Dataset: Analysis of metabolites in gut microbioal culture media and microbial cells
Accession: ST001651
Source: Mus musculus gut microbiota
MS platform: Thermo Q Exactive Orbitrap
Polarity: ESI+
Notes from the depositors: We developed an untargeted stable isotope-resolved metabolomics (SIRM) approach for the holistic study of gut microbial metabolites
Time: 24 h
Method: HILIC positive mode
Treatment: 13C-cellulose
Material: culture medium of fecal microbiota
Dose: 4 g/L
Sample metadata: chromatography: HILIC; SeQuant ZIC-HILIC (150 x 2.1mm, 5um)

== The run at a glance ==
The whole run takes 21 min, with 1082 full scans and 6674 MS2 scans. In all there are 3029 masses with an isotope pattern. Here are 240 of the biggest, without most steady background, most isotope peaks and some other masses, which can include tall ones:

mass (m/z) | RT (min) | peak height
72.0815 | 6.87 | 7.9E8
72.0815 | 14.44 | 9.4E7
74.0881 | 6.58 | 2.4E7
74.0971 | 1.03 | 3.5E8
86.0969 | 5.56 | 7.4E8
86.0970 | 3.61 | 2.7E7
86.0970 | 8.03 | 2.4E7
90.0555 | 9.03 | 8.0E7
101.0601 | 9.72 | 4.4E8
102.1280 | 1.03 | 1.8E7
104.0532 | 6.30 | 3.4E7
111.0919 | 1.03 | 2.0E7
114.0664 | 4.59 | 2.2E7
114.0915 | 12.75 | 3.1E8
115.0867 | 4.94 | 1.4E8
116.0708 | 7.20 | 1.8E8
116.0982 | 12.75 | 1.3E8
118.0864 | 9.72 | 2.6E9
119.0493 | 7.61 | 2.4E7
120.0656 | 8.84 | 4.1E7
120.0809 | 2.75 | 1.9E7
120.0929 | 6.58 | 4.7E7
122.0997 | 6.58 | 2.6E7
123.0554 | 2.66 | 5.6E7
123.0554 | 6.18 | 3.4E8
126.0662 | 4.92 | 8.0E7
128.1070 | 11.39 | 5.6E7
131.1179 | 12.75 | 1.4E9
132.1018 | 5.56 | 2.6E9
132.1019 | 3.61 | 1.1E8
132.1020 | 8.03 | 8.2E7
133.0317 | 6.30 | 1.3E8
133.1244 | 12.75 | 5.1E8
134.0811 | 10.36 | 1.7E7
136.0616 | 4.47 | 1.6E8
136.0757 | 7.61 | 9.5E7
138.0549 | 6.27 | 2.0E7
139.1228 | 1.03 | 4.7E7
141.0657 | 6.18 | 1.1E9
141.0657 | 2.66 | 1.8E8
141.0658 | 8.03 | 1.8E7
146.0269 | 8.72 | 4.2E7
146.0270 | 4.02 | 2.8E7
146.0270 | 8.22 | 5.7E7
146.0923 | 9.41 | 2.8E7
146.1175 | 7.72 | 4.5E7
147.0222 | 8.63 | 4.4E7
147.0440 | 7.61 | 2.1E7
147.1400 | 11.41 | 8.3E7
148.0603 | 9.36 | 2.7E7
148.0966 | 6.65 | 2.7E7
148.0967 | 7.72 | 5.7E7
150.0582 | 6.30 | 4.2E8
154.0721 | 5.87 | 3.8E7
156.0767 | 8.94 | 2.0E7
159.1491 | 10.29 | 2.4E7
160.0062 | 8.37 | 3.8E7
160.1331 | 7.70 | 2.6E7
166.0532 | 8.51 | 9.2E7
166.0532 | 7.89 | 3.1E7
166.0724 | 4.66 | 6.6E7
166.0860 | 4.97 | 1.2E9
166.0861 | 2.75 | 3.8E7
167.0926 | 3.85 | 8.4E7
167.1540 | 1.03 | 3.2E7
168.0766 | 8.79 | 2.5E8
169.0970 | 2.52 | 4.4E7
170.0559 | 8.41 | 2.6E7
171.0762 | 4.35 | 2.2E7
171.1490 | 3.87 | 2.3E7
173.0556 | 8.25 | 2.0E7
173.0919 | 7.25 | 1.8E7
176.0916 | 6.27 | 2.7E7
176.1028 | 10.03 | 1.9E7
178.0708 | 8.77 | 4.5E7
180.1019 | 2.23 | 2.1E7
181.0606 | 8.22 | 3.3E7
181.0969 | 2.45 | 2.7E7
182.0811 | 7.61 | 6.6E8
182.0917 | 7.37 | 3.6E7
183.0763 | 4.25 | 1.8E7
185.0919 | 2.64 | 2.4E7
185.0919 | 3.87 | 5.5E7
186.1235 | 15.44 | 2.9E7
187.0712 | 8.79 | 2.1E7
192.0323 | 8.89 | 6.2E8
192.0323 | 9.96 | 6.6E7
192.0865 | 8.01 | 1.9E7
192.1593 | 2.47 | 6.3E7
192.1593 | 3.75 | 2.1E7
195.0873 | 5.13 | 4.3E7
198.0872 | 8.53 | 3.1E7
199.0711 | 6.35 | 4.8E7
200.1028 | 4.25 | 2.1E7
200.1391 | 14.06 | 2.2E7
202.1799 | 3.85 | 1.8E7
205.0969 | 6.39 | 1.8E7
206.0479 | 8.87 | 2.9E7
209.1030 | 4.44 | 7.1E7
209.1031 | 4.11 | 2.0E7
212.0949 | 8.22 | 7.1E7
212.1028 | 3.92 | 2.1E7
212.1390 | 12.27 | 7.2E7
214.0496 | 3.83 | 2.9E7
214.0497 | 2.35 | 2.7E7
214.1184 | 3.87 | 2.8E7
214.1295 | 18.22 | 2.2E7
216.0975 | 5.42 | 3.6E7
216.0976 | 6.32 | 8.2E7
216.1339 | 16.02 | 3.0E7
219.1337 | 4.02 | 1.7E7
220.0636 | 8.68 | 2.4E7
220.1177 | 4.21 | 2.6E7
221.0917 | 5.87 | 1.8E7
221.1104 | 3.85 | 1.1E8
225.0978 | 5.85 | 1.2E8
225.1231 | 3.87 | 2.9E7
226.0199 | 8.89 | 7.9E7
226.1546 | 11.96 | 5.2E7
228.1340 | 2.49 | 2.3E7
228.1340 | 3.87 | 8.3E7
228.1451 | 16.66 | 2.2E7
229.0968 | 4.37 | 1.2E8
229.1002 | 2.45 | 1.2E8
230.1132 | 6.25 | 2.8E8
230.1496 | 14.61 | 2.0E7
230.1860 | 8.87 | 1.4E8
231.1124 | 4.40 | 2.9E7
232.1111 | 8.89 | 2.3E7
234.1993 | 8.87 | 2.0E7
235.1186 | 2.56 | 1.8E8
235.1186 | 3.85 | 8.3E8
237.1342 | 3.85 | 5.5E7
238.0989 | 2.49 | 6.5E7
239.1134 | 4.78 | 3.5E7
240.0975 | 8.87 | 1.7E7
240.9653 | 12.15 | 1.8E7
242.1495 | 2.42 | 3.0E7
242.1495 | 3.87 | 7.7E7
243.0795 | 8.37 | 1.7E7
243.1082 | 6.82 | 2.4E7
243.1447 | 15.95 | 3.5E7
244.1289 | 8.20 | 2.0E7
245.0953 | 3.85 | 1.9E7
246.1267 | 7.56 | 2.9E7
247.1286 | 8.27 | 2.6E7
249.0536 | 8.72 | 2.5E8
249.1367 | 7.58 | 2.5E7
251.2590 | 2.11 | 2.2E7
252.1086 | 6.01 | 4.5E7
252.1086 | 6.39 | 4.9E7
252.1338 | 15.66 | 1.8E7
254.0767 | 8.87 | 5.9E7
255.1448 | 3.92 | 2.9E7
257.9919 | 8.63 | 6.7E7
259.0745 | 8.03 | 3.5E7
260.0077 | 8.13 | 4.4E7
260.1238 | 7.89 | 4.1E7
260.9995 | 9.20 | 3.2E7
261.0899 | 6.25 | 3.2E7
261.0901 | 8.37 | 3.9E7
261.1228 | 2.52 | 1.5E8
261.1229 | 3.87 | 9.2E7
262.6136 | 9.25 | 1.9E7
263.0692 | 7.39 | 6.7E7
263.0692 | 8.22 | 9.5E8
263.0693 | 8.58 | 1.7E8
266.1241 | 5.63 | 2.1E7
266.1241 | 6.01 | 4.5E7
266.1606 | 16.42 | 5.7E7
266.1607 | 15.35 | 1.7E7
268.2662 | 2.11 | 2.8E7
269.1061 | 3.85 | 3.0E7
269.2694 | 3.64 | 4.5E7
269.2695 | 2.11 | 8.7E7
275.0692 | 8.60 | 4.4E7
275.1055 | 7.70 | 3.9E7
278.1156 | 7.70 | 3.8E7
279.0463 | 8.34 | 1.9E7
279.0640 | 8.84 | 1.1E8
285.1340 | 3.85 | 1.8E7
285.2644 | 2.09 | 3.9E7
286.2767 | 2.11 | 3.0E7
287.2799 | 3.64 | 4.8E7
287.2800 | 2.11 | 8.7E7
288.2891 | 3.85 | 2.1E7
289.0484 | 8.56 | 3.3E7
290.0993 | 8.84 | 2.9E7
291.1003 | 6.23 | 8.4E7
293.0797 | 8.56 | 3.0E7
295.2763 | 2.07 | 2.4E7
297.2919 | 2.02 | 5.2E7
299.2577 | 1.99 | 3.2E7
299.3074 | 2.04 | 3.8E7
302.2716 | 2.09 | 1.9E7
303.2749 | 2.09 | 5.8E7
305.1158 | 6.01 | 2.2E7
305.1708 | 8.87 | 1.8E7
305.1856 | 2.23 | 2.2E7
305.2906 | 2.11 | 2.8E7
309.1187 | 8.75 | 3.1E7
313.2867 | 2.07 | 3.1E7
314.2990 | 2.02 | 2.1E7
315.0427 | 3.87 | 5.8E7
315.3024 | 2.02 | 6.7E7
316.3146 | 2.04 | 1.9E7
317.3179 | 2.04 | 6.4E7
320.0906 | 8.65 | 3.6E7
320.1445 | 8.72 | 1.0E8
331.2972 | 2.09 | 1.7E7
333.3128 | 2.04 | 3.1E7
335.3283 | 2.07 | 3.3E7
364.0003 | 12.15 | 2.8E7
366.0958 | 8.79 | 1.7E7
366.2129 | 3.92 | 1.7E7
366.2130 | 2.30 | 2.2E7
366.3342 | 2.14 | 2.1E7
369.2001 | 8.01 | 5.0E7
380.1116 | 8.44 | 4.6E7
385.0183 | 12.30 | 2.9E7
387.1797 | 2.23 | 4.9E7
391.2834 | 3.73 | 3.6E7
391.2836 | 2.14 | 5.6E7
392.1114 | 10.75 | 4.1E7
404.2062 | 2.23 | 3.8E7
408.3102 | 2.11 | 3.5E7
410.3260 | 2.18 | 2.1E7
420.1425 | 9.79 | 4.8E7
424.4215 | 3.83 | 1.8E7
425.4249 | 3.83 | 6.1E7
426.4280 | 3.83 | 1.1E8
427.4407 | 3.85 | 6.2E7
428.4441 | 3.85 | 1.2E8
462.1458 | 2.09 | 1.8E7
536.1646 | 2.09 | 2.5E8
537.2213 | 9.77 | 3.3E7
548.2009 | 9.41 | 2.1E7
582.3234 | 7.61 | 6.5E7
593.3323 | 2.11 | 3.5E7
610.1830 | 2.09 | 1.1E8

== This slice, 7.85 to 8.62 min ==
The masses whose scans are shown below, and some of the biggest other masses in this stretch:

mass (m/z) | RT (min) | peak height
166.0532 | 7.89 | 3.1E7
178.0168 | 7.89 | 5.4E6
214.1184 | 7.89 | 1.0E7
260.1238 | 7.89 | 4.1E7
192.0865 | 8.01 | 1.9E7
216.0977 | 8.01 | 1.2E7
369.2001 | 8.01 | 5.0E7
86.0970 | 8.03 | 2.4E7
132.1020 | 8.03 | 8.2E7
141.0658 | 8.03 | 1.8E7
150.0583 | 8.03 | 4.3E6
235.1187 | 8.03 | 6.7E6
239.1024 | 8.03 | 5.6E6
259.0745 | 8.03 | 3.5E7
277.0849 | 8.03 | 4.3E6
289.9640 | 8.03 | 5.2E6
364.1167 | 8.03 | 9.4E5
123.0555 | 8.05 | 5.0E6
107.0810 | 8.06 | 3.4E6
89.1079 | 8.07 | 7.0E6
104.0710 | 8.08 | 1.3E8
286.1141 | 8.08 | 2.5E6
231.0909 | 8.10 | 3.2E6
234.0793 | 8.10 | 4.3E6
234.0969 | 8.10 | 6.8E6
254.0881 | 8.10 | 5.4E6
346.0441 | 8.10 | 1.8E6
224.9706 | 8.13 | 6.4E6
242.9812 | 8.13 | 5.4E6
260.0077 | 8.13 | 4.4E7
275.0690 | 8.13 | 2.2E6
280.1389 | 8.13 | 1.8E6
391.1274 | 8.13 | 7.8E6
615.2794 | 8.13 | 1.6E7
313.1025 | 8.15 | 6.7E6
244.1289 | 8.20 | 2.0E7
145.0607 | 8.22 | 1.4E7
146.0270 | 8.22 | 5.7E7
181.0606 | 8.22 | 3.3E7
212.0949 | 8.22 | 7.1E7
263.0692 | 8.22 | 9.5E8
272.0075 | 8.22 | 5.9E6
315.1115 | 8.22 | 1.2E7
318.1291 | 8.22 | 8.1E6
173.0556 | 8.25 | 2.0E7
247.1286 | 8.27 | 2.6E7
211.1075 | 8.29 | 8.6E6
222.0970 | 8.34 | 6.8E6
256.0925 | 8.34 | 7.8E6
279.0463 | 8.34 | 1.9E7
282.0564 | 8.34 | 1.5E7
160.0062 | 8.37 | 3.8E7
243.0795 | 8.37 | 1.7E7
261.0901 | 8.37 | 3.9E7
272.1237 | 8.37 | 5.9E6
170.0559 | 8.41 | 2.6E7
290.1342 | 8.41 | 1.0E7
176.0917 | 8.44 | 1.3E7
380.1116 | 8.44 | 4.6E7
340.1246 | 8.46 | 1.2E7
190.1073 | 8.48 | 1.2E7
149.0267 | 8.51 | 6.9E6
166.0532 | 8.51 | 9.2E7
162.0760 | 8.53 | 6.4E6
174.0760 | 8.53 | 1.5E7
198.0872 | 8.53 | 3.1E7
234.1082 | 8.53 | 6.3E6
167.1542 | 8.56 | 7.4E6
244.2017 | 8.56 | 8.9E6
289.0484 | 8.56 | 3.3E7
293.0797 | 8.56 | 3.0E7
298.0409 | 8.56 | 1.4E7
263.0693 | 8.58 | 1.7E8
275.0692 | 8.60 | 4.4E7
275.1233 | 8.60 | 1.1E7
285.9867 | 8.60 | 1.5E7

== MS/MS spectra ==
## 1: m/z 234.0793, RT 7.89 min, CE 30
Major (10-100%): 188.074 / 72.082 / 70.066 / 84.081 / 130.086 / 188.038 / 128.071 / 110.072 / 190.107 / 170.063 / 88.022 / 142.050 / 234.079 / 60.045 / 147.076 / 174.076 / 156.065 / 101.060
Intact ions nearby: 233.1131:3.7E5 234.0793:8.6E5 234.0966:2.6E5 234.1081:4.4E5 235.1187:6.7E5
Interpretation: C9H16NO4S+; most likely C9H15NO4S as [M+H]+. No structure assigned. (p = 0.90) Class: Carboxylic acids and derivatives. The spectrum may be mixed.
Peak assignments:
  234.079 C9H16NO4S+ precursor
  190.107 C8H16NO4+ (loss of CS)
  188.074 C8H14NO2S+ (loss of CH2O2)
  188.038 C7H10NO3S+ (loss of C2H6O)
  174.076 C7H12NO4+ (loss of C2H4S)
  170.063 C8H12NOS+ (loss of CH2O2 + H2O)
  156.065 C7H10NO3+ (loss of C2H6OS)
  142.050 C6H8NO3+ (loss of C3H8OS)
  130.086 C6H12NO2+
  128.071 C6H10NO2+
  101.060 C5H9O2+
  88.022 C3H6NS+
  84.081 C5H10N+
  72.082 C4H10N+
  70.066 C4H8N+
  60.045 C2H6NO+

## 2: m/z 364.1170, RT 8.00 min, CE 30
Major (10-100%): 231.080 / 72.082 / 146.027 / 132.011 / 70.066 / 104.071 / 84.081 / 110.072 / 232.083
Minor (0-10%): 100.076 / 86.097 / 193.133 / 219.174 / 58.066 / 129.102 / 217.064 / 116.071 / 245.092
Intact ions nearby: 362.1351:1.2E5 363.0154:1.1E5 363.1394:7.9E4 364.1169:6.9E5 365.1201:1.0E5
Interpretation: Fragments with one fitting formula: 116.071 C5H10NO2+, 104.071 C4H10NO2+, 100.076 C5H10NO+, 86.097 C5H12N+, 84.081 C5H10N+, 72.082 C4H10N+, 70.066 C4H8N+, 58.066 C3H8N+. Often a marker: 70.066 (proline immonium); isomers are possible. Ranked ion formulas (unconfirmed): C13H22N3O7S+, score 0.23. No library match.

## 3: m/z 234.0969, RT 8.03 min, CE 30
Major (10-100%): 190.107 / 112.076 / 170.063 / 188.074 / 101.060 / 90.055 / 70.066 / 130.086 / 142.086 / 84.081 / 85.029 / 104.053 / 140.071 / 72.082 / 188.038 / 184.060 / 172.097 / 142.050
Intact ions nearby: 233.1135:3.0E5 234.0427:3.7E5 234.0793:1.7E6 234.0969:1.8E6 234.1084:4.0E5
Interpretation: Tentative composition C9H16NO6+. (p = 0.65) The spectrum may be mixed.
Peak assignments:
  190.107 C8H16NO4+ (loss of CO2)
  184.060 C8H10NO4+
  172.097 C8H14NO3+ (loss of CH2O3)
  142.086 C7H12NO2+ (loss of C2H4O4)
  142.050 C6H8NO3+ (loss of C3H8O3)
  140.071 C7H10NO2+ (loss of C2H6O4)
  130.086 C6H12NO2+
  112.076 C6H10NO+
  101.060 C5H9O2+
  90.055 C3H8NO2+
  85.029 C4H5O2+
  84.081 C5H10N+
  72.082 C4H10N+
  70.066 C4H8N+

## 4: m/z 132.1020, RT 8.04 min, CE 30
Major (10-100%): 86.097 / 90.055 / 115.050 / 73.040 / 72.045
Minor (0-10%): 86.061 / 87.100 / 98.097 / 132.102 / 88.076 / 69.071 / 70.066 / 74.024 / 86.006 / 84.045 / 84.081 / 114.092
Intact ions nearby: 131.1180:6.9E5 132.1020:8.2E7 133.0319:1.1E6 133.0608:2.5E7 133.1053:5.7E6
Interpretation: Tentatively Leucine, CC(C)CC(N)C(=O)O or a related isomer (C6H13NO2, [M+H]+). (p = 0.50). Class: Carboxylic acids and derivatives.
Peak assignments:
  132.102 C6H14NO2+ precursor
  90.055 C3H8NO2+ (loss of C3H6)
  86.097 C5H12N+ (loss of CH2O2)
  86.061 C4H8NO+ (loss of C2H6O)
  72.045 C3H6NO+ (loss of C3H8O)

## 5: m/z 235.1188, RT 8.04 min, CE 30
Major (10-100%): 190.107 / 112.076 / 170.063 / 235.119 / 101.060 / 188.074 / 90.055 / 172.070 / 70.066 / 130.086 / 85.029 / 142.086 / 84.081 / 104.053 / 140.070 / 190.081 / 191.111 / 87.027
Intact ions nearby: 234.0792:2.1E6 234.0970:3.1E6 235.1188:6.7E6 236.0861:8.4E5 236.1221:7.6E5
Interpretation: The ion is C11H15N4O2+. A better scan would help confirm this.

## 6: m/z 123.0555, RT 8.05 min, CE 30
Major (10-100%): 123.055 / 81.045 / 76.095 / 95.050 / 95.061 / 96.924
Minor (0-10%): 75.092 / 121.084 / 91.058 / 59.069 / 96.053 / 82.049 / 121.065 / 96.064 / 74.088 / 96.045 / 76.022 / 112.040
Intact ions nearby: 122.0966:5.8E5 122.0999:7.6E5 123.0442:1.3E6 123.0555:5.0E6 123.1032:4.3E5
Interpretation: C6H7N2O+; most likely C6H6N2O as [M+H]+. No structure assigned.

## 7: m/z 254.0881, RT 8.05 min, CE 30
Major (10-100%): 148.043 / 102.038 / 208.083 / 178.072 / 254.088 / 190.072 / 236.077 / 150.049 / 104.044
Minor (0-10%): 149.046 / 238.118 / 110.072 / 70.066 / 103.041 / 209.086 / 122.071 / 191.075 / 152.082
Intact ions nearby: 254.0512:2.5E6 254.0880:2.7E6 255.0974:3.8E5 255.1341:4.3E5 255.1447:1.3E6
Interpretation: Neutral losses: CH2O2 to 208.083, CH2O2 + H2O to 190.072. Ranked ion formulas (unconfirmed): C9H20NO3S2+, score 0.22. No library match. The spectrum may be mixed.

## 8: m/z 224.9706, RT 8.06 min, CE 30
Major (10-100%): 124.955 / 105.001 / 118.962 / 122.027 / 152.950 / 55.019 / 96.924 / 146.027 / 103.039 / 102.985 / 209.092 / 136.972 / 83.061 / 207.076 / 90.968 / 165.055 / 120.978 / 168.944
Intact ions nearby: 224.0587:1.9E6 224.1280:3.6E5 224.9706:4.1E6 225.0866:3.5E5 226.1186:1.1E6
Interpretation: Tentative composition C6H9O3S3+. (p = 0.79).
Peak assignments:
  168.944 C3H5O2S3+ (loss of C3H4O)
  152.950 C3H5OS3+ (loss of C3H4O2)
  136.972 C3H5O2S2+ (loss of C3H4OS)
  124.955 C2H5S3+
  120.978 C3H5OS2+
  118.962 C3H3OS2+
  105.001 C3H5O2S+
  103.039 C4H7O3+
  102.985 C3H3O2S+
  90.968 C2H3S2+
  55.019 C3H3O+

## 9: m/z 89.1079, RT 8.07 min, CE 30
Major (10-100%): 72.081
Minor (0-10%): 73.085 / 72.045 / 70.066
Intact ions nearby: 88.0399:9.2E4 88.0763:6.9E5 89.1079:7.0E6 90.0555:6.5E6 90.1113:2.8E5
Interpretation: C4H13N2+; most likely C4H12N2 as [M+H]+. No structure assigned. (p = 0.88). Class: Organonitrogen compounds.
Peak assignments:
  72.081 C4H10N+ (loss of NH3)
Possible structures for C4H12N2 [M+H]+ (probability):
  Putrescine, NCCCCN (45%)
  other (55%)

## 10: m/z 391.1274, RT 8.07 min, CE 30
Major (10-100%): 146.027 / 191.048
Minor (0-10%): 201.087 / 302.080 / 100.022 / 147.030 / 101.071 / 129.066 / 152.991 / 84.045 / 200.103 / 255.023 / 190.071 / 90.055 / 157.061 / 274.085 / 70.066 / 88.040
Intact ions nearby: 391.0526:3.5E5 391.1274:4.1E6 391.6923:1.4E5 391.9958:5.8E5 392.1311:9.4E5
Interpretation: Tentative composition C14H23N4O7S+. (p = 0.59).
Peak assignments:
  302.080 C11H16N3O5S+ (loss of C3H7NO2)
  201.087 C8H13N2O4+
  200.103 C8H14N3O3+
  191.048 C6H11N2O3S+
  146.027 C5H8NO2S+
  129.066 C5H9N2O2+
  101.071 C4H9N2O+
  100.022 C4H6NS+
  84.045 C4H6NO+

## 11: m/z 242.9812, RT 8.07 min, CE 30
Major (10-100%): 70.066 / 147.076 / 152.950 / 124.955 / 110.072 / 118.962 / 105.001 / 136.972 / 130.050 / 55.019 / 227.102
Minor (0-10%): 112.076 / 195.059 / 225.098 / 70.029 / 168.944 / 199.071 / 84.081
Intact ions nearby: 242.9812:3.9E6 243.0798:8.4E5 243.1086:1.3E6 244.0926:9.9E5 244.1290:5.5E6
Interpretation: Fragments with one fitting formula: 55.019 C3H3O+. No confident formula. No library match.

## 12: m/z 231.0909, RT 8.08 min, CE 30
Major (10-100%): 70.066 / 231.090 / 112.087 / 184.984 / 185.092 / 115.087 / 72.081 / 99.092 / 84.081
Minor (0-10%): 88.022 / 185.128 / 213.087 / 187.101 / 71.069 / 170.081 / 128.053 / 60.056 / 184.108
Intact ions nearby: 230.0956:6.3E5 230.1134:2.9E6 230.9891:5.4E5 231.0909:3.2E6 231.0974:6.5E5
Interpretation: Fragments with one fitting formula: 115.087 C5H11N2O+, 99.092 C5H11N2+, 84.081 C5H10N+, 72.081 C4H10N+, 70.066 C4H8N+. Often a marker: 70.066 (proline immonium); isomers are possible. No confident formula. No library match.

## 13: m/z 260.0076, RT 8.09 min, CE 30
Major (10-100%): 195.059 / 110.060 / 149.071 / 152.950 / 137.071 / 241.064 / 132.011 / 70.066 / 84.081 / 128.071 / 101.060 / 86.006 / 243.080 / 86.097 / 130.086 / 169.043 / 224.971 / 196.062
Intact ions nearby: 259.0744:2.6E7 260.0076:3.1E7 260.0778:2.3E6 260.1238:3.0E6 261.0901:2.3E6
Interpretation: Neutral losses: H2O + NH3 to 224.971. No confident formula. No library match.

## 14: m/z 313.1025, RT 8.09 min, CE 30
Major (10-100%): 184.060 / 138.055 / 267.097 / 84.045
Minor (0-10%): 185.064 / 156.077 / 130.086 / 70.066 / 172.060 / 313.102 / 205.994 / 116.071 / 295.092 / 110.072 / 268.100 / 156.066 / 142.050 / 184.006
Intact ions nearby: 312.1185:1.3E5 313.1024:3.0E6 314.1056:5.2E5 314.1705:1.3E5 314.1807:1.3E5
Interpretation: C13H17N2O7+; most likely C13H16N2O7 as [M+H]+. No structure assigned. (p = 0.79).
Peak assignments:
  313.102 C13H17N2O7+ precursor
  295.092 C13H15N2O6+ (loss of H2O)
  267.097 C12H15N2O5+ (loss of CH2O2)
  184.060 C8H10NO4+
  172.060 C7H10NO4+
  156.066 C7H10NO3+
  142.050 C6H8NO3+
  138.055 C7H8NO2+
  130.086 C6H12NO2+
  116.071 C5H10NO2+
  84.045 C4H6NO+
  70.066 C4H8N+

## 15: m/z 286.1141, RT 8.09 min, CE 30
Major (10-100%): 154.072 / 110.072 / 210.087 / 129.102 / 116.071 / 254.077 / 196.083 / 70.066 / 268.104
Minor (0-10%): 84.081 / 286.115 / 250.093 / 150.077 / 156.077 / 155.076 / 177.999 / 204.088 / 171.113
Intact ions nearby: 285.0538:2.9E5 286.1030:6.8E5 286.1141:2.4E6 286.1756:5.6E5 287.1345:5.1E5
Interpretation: C10H16N5O5+; most likely C10H15N5O5 as [M+H]+. No structure assigned. (p = 0.75).
Peak assignments:
  286.115 C10H16N5O5+ precursor
  268.104 C10H14N5O4+ (loss of H2O)
  250.093 C10H12N5O3+ (loss of 2 H2O)
  210.087 C9H12N3O3+ (loss of CH4N2O2)
  196.083 C7H10N5O2+ (loss of C3H6O3)
  171.113 C8H15N2O2+
  154.072 C5H8N5O+
  150.077 C6H8N5+
  129.102 C6H13N2O+
  116.071 C5H10NO2+
  110.072 C5H8N3+
  84.081 C5H10N+
  70.066 C4H8N+

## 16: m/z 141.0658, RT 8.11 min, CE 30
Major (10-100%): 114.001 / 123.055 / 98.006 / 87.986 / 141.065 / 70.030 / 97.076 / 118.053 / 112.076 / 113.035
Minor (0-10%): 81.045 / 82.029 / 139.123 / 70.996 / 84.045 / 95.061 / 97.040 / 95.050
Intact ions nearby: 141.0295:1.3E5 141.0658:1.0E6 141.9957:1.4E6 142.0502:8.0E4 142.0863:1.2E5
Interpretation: C6H9N2O2+; most likely C6H8N2O2 as [M+H]+. No structure assigned. Some main peaks are unassigned, so the spectrum may be mixed.

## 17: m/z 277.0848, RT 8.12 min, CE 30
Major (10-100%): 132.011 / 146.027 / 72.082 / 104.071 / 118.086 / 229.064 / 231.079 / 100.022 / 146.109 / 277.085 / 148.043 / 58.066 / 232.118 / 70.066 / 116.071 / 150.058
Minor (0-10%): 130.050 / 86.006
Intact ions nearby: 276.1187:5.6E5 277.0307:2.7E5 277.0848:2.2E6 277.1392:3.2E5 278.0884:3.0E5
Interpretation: C10H17N2O5S+; most likely C10H16N2O5S as [M+H]+. No structure assigned. (p = 0.93). Class: Carboxylic acids and derivatives.
Peak assignments:
  277.085 C10H17N2O5S+ precursor
  231.079 C9H15N2O3S+ (loss of CH2O2)
  229.064 C9H13N2O3S+ (loss of CH4O2)
  150.058 C5H12NO2S+
  148.043 C5H10NO2S+
  146.027 C5H8NO2S+
  132.011 C4H6NO2S+
  130.050 C5H8NO3+
  118.086 C5H12NO2+
  116.071 C5H10NO2+
  104.071 C4H10NO2+
  100.022 C4H6NS+
  86.006 C3H4NS+
  72.082 C4H10N+
  70.066 C4H8N+
  58.066 C3H8N+

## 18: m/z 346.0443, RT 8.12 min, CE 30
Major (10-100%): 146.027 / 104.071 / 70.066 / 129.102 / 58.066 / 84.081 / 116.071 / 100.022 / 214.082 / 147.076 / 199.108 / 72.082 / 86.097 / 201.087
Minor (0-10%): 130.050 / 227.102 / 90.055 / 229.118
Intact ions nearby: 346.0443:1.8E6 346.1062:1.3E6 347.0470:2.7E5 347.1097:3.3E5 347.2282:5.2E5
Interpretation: Fragments with one fitting formula: 130.050 C5H8NO3+, 116.071 C5H10NO2+, 104.071 C4H10NO2+, 90.055 C3H8NO2+, 86.097 C5H12N+, 84.081 C5H10N+, 72.082 C4H10N+, 70.066 C4H8N+, 58.066 C3H8N+. Often a marker: 84.081 (lysine or pipecolate immonium), 70.066 (proline immonium); isomers are possible. No confident formula. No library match.

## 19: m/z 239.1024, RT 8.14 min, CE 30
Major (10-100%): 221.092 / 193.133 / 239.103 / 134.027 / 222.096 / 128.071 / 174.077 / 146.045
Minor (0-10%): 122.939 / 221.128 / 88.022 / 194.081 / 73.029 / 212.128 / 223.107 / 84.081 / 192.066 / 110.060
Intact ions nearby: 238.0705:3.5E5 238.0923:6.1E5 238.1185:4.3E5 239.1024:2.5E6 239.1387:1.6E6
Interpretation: C11H15N2O4+; most likely C11H14N2O4 as [M+H]+. No structure assigned. (p = 0.80).
Peak assignments:
  239.103 C11H15N2O4+ precursor
  221.092 C11H13N2O3+ (loss of H2O)
  194.081 C10H12NO3+ (loss of CH3NO)
  192.066 C10H10NO3+ (loss of CH5NO)
  174.077 C7H12NO4+ (loss of C4H3N)
  146.045 C5H8NO4+ (loss of C6H7N)
  128.071 C6H10NO2+
  110.060 C6H8NO+
  84.081 C5H10N+
  73.029 C3H5O2+

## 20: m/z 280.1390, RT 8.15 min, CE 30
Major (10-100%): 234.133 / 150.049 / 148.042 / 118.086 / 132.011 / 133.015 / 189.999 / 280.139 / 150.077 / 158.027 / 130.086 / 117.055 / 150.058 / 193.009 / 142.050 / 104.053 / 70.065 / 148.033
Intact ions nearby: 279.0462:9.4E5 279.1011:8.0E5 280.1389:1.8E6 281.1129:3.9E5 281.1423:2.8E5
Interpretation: C11H22NO7+; most likely C11H21NO7 as [M+H]+. No structure assigned.

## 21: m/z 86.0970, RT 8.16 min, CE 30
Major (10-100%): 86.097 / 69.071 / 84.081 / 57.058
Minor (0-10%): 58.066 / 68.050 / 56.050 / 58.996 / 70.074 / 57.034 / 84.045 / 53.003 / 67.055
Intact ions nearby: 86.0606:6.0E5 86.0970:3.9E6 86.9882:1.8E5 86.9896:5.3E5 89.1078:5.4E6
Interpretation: Appears at about the same time as scan 4, whose fragments include this mass, so it may be a piece formed before the scan. Without that clue: C5H12N+; most likely C5H11N as [M+H]+. No structure assigned. (p = 0.79).
Peak assignments:
  86.097 C5H12N+ precursor
  69.071 C5H9+ (loss of NH3)
  58.066 C3H8N+ (loss of C2H4)
  56.050 C3H6N+ (loss of C2H6)

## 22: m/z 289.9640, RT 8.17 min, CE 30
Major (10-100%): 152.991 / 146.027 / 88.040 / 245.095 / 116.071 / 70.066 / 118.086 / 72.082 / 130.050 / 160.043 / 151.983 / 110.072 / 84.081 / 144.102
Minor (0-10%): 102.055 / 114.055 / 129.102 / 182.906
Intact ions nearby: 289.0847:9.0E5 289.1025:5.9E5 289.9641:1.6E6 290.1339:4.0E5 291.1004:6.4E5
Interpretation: Fragments with one fitting formula: 88.040 C3H6NO2+, 84.081 C5H10N+, 72.082 C4H10N+, 70.066 C4H8N+. Often a marker: 70.066 (proline immonium); isomers are possible. No confident formula. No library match.

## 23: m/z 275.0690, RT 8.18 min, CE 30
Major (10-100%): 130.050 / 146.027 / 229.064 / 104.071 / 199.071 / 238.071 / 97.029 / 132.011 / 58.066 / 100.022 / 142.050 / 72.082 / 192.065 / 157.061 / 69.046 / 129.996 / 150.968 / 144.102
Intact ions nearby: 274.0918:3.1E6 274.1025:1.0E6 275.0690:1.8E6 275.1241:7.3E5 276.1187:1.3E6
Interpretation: Neutral losses: CH2O2 to 229.064, C5H7NO3 to 146.027. Ranked ion formulas (unconfirmed): C10H15N2O5S+, score 0.88. The first would be C10H14N2O5S as [M+H]+. Under C10H15N2O5S+: fragment formulas: 229.064 C9H13N2O3S+, 199.071 C8H11N2O4+, 192.065 C10H10NO3+, 157.061 C6H9N2O3+, 146.027 C5H8NO2S+, 144.102 C7H14NO2+, 142.050 C6H8NO3+, 132.011 C4H6NO2S+, 130.050 C5H8NO3+, 129.996 C4H4NO2S+, 104.071 C4H10NO2+, 100.022 C4H6NS+, 97.029 C5H5O2+, 72.082 C4H10N+, 69.046 C3H5N2+, 58.066 C3H8N+. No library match. The spectrum may be mixed.

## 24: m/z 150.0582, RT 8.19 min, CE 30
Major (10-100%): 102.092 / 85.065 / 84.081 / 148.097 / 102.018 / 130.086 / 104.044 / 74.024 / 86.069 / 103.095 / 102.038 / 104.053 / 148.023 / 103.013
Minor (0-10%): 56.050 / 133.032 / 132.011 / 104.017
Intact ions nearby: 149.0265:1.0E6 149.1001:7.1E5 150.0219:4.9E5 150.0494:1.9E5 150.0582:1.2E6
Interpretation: Comes out with scan 17, whose fragments include this mass, so it may be a piece formed before the scan. Going by this scan only: C5H12NO2S+; most likely C5H11NO2S as [M+H]+. No structure assigned. (p = 0.70).
Peak assignments:
  133.032 C5H9O2S+ (loss of NH3)
  104.053 C4H10NS+ (loss of CH2O2)
  104.017 C3H6NOS+ (loss of C2H6O)
  102.092 C5H12NO+ (loss of OS)
  102.038 C4H8NS+ (loss of CH4O2)
  85.065 C5H9O+ (loss of H3NOS)
  84.081 C5H10N+ (loss of H2O2S)
  74.024 C2H4NO2+ (loss of C3H8S)
  56.050 C3H6N+ (loss of C2H6O2S)
Possible structures for C5H11NO2S [M+H]+ (probability):
  Methionine, CSCCC(N)C(=O)O (25%)
  other (75%)

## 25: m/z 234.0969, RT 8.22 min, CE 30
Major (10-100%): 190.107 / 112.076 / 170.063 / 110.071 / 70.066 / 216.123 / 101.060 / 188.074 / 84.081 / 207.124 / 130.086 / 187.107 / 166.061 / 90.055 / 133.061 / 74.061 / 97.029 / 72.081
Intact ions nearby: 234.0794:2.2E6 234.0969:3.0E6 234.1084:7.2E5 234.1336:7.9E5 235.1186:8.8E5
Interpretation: Tentative composition C9H16NO6+. (p = 0.65) The spectrum may be mixed.
Peak assignments:
  190.107 C8H16NO4+ (loss of CO2)
  130.086 C6H12NO2+
  112.076 C6H10NO+
  101.060 C5H9O2+
  97.029 C5H5O2+
  90.055 C3H8NO2+
  84.081 C5H10N+
  74.061 C3H8NO+
  72.081 C4H10N+
  70.066 C4H8N+

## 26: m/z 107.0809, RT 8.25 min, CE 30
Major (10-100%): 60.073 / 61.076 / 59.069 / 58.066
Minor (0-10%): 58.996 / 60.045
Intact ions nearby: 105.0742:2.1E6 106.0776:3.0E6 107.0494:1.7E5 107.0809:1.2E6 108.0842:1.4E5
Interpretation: Tentative composition C3H11N2O2+. This ion alone may not settle the call. Some main peaks are unassigned, so the spectrum may be mixed.

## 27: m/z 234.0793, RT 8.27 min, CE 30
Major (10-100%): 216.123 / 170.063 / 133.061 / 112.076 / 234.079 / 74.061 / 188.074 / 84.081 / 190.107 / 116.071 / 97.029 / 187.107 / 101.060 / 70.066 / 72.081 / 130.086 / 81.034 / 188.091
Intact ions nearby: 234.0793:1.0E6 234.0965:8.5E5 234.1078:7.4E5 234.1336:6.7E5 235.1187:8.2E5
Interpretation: Tentative composition C9H16NO4S+. This spectrum alone may not be enough to confirm it. (p = 0.79) The spectrum may be mixed.
Peak assignments:
  234.079 C9H16NO4S+ precursor
  190.107 C8H16NO4+ (loss of CS)
  188.091 C8H14NO4+ (loss of CH2S)
  188.074 C8H14NO2S+ (loss of CH2O2)
  170.063 C8H12NOS+ (loss of CH2O2 + H2O)
  130.086 C6H12NO2+
  116.071 C5H10NO2+
  112.076 C6H10NO+
  101.060 C5H9O2+
  97.029 C5H5O2+
  84.081 C5H10N+
  81.034 C5H5O+
  74.061 C3H8NO+
  72.081 C4H10N+
  70.066 C4H8N+

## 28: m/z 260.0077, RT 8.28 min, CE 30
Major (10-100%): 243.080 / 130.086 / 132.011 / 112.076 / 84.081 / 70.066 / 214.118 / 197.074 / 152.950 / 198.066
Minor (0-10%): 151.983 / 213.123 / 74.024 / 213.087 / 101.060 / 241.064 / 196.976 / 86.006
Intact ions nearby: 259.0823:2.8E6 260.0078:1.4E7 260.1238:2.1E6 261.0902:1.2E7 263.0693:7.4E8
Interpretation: Fragments with one fitting formula: 74.024 C2H4NO2+. No confident formula. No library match.

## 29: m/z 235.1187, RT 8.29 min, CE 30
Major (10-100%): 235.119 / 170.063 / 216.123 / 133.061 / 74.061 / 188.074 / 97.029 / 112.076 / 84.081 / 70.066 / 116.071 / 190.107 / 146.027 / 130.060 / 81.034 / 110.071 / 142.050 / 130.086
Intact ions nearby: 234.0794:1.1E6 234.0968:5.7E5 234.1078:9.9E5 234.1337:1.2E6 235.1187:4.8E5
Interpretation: Tentative composition C11H15N4O2+. This spectrum alone may not be enough to confirm it.

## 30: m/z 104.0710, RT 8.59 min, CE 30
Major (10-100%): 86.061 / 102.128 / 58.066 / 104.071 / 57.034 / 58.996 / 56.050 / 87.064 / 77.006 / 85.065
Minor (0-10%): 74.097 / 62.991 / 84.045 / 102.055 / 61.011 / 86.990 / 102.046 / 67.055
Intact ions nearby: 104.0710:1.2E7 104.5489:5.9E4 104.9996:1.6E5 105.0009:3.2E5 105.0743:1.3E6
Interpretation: Tentative composition C4H10NO2+. (p = 0.55).
Peak assignments:
  104.071 C4H10NO2+ precursor
  86.061 C4H8NO+ (loss of H2O)
  58.066 C3H8N+ (loss of CH2O2)
  57.034 C3H5O+ (loss of CH5NO)
  56.050 C3H6N+ (loss of CH4O2)

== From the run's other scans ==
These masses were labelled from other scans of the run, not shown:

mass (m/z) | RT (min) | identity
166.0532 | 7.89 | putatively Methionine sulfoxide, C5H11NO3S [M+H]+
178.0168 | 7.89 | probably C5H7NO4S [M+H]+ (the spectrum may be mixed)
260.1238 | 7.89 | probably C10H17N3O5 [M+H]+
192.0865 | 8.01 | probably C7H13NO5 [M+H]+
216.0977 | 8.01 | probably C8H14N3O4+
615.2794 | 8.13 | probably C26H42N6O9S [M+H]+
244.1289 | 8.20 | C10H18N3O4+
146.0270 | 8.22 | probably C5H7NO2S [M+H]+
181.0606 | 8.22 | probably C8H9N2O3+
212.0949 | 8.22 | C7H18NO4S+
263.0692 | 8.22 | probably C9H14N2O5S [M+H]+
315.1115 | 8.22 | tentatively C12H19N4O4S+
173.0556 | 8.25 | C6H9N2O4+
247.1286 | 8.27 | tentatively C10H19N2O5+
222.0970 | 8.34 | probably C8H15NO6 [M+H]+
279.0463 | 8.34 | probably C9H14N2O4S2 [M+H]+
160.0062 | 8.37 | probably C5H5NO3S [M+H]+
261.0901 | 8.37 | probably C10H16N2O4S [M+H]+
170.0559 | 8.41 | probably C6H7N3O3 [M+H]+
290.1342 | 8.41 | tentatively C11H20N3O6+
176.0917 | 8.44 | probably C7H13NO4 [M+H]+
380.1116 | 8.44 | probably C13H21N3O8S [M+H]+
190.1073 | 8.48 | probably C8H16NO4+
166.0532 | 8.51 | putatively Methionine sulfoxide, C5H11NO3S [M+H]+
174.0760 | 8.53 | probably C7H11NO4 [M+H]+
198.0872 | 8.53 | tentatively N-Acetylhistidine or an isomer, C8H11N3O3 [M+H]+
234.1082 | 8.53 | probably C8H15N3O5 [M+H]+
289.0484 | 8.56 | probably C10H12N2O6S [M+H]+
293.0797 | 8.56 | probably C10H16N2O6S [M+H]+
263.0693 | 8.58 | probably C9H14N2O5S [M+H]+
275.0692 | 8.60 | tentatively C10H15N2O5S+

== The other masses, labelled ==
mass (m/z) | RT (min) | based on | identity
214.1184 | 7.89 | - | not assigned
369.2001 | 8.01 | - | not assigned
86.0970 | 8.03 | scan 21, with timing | C5H12N+, probably an in-source fragment of the molecule that gives 132.1020 (tentatively Leucine or an isomer)
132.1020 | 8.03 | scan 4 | tentatively Leucine or an isomer, C6H13NO2 [M+H]+
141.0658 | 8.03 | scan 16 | probably C6H8N2O2 [M+H]+ (the spectrum may be mixed)
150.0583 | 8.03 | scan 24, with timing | C5H12NO2S+, probably an in-source fragment of the molecule that gives 277.0849 (C10H16N2O5S)
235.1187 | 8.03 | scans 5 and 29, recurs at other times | probably C11H15N4O2+ (perhaps background, or a peak's tail)
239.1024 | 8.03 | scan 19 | probably C11H14N2O4 [M+H]+
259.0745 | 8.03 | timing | probably [M+H-H2O]+ of the molecule that gives 277.0849 (C10H16N2O5S)
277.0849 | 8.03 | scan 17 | probably C10H16N2O5S [M+H]+
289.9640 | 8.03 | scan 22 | not assigned
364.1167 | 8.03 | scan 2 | not assigned
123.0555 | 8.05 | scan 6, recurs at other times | probably C6H6N2O [M+H]+ (perhaps background, or a peak's tail)
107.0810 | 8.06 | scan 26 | tentatively C3H11N2O2+ (the spectrum may be mixed)
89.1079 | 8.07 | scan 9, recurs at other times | probably C4H12N2 [M+H]+ (perhaps background, or a peak's tail)
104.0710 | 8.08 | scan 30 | tentatively C4H10NO2+
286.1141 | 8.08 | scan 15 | probably C10H15N5O5 [M+H]+
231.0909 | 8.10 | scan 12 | not assigned
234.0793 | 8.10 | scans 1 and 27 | probably C9H15NO4S [M+H]+ (the spectrum may be mixed)
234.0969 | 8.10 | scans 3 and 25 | tentatively C9H16NO6+ (the spectrum may be mixed)
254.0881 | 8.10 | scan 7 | not assigned
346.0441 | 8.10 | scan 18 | not assigned
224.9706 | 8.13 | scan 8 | tentatively C6H9O3S3+
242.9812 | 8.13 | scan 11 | not assigned
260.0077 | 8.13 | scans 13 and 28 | not assigned
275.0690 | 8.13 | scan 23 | not assigned
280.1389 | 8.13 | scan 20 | probably C11H21NO7 [M+H]+
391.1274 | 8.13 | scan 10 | tentatively C14H23N4O7S+
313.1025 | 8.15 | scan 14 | probably C13H16N2O7 [M+H]+
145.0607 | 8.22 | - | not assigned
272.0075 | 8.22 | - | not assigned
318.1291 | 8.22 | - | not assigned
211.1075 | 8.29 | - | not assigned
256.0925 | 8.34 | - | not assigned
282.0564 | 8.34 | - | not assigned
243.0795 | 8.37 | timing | probably [M+H-H2O]+ of the molecule that gives 261.0901 (C10H16N2O4S)
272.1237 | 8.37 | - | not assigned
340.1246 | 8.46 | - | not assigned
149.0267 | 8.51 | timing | probably [M+H-NH3]+ of the molecule that gives 166.0532 (putatively Methionine sulfoxide)
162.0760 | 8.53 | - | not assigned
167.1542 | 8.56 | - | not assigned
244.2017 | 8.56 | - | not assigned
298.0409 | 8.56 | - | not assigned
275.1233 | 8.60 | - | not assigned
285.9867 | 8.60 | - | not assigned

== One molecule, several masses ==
- At 8.03 min, 2 masses probably come from one molecule, tentatively Leucine or an isomer (C6H13NO2): 132.1020 [M+H]+ and 86.0970 fragment.
- At 8.03 min, 3 masses probably come from one molecule, C10H16N2O5S: 277.0849 [M+H]+, 259.0745 [M+H-H2O]+ and 150.0583 fragment.
- At 8.37 min, 2 masses probably come from one molecule, C10H16N2O4S: 261.0901 [M+H]+ and 243.0795 [M+H-H2O]+.
- At 8.51 min, 2 masses probably come from one molecule, putatively Methionine sulfoxide (C5H11NO3S): 166.0532 [M+H]+ and 149.0267 [M+H-NH3]+.